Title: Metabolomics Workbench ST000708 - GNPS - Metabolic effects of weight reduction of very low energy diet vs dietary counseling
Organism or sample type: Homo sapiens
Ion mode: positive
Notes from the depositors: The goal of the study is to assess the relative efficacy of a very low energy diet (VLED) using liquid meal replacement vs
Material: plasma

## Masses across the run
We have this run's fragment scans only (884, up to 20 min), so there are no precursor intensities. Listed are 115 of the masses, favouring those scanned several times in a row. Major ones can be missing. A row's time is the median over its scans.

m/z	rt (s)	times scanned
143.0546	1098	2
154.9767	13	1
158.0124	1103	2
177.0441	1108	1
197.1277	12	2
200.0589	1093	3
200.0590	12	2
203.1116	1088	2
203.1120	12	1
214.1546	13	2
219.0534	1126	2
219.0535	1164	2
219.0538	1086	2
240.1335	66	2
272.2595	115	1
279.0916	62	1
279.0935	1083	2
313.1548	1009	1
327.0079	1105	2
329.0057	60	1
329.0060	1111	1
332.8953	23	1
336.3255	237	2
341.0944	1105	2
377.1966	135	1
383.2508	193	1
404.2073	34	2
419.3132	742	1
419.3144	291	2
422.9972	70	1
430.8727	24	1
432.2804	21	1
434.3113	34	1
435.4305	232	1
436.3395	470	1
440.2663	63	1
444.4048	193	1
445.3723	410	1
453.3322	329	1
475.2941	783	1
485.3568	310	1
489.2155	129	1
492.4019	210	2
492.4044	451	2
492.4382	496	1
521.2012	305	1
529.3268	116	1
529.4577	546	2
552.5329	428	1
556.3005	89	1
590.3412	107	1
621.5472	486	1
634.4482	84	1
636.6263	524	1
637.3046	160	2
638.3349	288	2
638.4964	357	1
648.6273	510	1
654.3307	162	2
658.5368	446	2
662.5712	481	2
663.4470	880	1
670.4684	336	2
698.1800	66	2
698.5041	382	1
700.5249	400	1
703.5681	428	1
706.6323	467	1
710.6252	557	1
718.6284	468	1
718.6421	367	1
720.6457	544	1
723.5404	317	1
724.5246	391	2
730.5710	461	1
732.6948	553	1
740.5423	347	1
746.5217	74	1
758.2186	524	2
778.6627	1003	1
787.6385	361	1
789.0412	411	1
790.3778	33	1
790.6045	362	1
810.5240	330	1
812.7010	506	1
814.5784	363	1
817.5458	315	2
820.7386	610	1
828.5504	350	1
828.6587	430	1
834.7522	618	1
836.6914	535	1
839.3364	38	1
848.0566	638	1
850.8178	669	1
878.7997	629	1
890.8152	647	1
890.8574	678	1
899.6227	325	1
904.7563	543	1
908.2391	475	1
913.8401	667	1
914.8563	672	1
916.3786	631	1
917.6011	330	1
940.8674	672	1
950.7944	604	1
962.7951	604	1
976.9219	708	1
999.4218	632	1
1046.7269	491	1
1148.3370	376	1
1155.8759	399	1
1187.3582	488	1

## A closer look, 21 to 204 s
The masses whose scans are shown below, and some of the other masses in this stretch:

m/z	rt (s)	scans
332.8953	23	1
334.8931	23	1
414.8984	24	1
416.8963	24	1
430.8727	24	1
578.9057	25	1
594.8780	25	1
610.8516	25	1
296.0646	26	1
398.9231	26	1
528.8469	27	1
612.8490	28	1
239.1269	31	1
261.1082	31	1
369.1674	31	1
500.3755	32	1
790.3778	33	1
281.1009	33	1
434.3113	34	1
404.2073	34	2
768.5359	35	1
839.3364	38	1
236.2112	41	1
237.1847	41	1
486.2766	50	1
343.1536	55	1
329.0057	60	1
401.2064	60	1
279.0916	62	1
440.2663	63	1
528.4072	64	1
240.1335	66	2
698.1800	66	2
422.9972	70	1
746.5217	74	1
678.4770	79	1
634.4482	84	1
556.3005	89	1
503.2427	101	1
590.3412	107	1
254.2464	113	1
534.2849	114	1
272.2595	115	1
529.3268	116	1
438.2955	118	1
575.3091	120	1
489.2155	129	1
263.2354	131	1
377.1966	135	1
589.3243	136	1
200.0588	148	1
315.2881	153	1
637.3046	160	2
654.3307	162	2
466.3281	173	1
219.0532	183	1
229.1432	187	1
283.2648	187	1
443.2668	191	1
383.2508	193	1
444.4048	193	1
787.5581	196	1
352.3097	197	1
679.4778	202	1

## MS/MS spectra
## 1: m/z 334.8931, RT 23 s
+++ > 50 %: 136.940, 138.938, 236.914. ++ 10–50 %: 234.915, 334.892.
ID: Reads as inorganic or metal-containing ion.

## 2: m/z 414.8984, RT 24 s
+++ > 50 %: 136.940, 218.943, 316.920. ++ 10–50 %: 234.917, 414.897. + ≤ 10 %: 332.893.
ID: Reads as inorganic or metal-containing ion.

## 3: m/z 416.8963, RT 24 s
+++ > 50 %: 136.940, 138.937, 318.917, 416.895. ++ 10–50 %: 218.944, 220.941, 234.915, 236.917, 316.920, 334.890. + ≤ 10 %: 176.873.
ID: Reads as inorganic or metal-containing ion.

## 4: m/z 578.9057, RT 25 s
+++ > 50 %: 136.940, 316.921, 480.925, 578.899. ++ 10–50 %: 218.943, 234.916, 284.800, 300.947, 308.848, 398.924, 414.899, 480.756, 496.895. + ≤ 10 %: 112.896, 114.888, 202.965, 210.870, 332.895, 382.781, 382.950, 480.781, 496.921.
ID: Reads as inorganic or metal-containing ion.

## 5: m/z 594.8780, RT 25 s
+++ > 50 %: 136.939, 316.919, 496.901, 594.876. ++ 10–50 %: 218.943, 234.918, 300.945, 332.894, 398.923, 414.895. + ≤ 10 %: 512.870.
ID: Reads as inorganic or metal-containing ion.

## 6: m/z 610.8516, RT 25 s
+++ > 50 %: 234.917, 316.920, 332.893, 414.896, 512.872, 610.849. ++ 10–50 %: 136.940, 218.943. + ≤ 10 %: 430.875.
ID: Reads as inorganic or metal-containing ion.

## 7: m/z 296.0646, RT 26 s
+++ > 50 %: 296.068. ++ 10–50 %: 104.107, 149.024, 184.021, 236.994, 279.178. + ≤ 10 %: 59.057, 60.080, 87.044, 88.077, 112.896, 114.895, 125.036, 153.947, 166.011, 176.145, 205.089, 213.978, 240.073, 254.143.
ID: Tentative composition C8H20KNO6P+. A better scan would help confirm this.

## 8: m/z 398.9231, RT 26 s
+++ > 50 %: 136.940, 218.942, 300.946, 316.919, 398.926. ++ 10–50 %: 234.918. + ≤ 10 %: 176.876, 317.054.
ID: Reads as inorganic or metal-containing ion.

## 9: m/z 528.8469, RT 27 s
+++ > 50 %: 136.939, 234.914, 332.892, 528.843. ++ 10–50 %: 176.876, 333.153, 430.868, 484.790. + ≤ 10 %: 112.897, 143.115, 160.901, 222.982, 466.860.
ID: Reads as inorganic or metal-containing ion.

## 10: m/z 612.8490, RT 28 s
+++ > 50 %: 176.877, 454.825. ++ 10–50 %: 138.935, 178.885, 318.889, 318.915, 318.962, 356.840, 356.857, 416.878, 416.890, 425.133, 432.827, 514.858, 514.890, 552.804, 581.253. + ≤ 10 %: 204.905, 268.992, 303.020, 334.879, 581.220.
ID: Reads as inorganic or metal-containing ion. A better scan would help confirm this.

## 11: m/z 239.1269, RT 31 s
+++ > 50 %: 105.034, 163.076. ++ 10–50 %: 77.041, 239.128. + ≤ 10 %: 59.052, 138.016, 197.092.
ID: Likely formula C13H18O4 ([M+H]+, ion C13H19O4+). Class: Benzene and substituted derivatives. A better scan would help confirm this.
Fragment ions:
  239.128: precursor
  163.076: C10H11O2+ (loss of C3H8O2)
  105.034: C7H5O+ (loss of C6H14O3)

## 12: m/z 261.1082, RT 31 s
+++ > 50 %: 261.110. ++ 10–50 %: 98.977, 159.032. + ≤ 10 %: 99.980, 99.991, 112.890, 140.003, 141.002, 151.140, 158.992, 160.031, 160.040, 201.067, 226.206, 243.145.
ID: Comes out with scan 11, and the two masses fit one molecule, C13H18O4, as [M+H]+ there and [M+Na]+ here. That would make the ion C13H18NaO4+.

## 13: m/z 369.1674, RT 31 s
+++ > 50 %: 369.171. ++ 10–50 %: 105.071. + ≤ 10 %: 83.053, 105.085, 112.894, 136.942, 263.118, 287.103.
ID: Tentative composition C22H25O5+. A better scan would help confirm this.

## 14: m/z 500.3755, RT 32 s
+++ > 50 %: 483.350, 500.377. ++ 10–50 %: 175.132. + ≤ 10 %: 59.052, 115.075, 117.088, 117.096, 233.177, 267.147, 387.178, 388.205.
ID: Tentative composition C24H54NO9+. A better scan would help confirm this.

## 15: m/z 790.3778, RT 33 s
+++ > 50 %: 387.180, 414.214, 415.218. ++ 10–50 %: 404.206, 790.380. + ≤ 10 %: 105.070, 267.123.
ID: Tentative composition C44H56NO12+. Another ion of the same compound would help confirm this.
Fragment ions:
  790.380: precursor
  415.218: C17H35O11+
  414.214: C20H32NO8+
  404.206: C22H30NO6+
  387.180: C22H27O6+
  267.123: C14H19O5+
  105.070: C8H9+

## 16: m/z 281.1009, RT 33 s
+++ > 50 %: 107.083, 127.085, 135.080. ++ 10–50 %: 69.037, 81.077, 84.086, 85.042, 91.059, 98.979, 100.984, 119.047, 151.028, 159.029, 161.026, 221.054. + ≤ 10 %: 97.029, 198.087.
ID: Neutral losses: C6H10O5 to 119.047. Fragments with one fitting formula: 97.029 C5H5O2+. No formula scored well. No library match.

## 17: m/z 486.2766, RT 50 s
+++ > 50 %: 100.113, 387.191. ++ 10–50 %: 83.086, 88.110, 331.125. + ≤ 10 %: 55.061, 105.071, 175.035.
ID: Fragments with one fitting formula: 105.071 C8H9+, 100.113 C6H14N+, 83.086 C6H11+. No formula scored well. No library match.

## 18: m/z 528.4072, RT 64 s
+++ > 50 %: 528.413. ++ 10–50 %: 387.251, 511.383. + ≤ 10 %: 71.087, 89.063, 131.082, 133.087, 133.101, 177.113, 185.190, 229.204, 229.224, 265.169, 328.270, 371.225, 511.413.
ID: Tentative composition C26H58NO9+. A better scan would help confirm this.
Candidates for C26H54O9 [M+NH4]+, with the chance of each:
  CCCCCCCCCCOCCOCCOCCOCCOCCOCCOCCOCCO: 0.35
  other: 0.65
Fragment ions:
  528.413: precursor
  511.383: C26H55O9+ (loss of NH3)
  185.190: C12H25O+
  177.113: C8H17O4+
  133.101: C10H13+
  133.087: C6H13O3+

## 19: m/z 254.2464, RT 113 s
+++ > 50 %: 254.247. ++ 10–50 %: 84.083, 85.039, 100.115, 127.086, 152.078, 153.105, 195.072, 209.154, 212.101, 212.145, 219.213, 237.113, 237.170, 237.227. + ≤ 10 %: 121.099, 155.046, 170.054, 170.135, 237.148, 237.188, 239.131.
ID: No formula scored well. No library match.

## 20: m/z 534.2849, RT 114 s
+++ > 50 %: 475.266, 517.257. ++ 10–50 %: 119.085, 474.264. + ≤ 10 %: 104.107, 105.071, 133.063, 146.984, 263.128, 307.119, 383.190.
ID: Neutral losses: NH3 to 517.257, C2H4O2 to 474.264. Fragments with one fitting formula: 119.085 C9H11+, 104.107 C5H14NO+. No formula scored well. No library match.

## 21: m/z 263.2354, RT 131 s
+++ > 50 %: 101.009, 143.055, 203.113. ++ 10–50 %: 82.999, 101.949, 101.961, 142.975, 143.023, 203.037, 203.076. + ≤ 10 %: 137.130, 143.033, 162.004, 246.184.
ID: Tentative composition C18H31O+. Another ion of the same compound would help confirm this. Much of the strong signal is not assigned to this ion.

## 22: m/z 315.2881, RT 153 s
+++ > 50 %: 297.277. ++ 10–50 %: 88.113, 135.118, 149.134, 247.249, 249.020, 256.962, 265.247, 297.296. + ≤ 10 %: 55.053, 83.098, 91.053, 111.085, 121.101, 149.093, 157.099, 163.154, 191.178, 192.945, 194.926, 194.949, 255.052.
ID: Neutral losses: H2O to 297.277. Fragments with one fitting formula: 88.113 C5H14N+, 55.053 C4H7+. No formula scored well. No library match.

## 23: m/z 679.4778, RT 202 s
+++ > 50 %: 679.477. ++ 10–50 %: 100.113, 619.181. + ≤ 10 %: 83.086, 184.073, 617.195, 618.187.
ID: Fragments with one fitting formula: 100.113 C6H14N+, 83.086 C6H11+. No formula scored well. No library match.

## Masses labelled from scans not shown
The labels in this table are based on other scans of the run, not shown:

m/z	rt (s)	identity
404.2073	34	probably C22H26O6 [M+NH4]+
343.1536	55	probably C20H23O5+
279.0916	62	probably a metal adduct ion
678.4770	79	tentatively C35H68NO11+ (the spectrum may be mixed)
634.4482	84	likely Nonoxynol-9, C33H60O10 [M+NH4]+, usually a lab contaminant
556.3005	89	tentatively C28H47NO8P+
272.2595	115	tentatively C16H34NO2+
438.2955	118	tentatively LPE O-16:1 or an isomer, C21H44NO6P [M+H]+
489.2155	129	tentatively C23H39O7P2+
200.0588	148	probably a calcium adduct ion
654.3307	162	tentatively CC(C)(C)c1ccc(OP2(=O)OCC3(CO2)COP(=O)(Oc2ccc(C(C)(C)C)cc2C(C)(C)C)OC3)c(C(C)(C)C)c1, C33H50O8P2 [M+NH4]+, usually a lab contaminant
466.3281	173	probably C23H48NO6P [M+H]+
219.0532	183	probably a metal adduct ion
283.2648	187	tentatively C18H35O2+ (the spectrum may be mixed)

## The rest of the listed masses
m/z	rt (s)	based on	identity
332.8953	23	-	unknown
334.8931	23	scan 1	probably an inorganic or metal-containing ion
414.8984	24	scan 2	probably an inorganic or metal-containing ion
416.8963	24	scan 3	probably an inorganic or metal-containing ion
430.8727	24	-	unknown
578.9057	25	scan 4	probably an inorganic or metal-containing ion
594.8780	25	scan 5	probably an inorganic or metal-containing ion
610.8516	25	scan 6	probably an inorganic or metal-containing ion
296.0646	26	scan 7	tentatively C8H20KNO6P+
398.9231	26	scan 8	probably an inorganic or metal-containing ion
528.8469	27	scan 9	probably an inorganic or metal-containing ion
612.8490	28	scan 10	probably an inorganic or metal-containing ion
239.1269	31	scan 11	probably C13H18O4 [M+H]+
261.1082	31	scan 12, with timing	probably [M+Na]+ of the molecule that gives 239.1269 (C13H18O4)
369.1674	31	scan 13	tentatively C22H25O5+
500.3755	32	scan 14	tentatively C24H54NO9+
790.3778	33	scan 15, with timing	probably [2M+NH4]+ of the molecule that gives 404.2073 (C22H26O6)
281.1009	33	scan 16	unknown
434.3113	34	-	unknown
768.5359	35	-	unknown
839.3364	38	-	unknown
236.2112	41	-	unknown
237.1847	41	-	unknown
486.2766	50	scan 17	unknown
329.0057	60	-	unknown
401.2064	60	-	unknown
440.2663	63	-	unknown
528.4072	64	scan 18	tentatively C26H58NO9+
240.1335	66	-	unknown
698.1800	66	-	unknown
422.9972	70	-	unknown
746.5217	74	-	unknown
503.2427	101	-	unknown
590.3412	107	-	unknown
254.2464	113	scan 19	unknown
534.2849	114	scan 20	unknown
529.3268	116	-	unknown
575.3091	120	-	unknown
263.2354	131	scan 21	tentatively C18H31O+ (the spectrum may be mixed)
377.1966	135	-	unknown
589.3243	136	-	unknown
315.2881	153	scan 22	unknown
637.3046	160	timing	probably [M+H]+ of the molecule that gives 654.3307 (C33H50O8P2), usually a lab contaminant
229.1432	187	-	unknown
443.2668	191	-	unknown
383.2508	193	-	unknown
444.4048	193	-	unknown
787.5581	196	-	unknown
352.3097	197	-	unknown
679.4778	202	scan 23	unknown

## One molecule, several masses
- At 31 s, 2 masses probably come from one molecule, C13H18O4: 239.1269 [M+H]+ and 261.1082 [M+Na]+.
- At 34 s, 2 masses probably come from one molecule, C22H26O6: 404.2073 [M+NH4]+ and 790.3778 [2M+NH4]+.
- At 162 s, 2 masses probably come from one molecule, tentatively CC(C)(C)c1ccc(OP2(=O)OCC3(CO2)COP(=O)(Oc2ccc(C(C)(C)C)cc2C(C)(C)C)OC3)c(C(C)(C)C)c1 (C33H50O8P2), usually a lab contaminant: 654.3307 [M+NH4]+ and 637.3046 [M+H]+.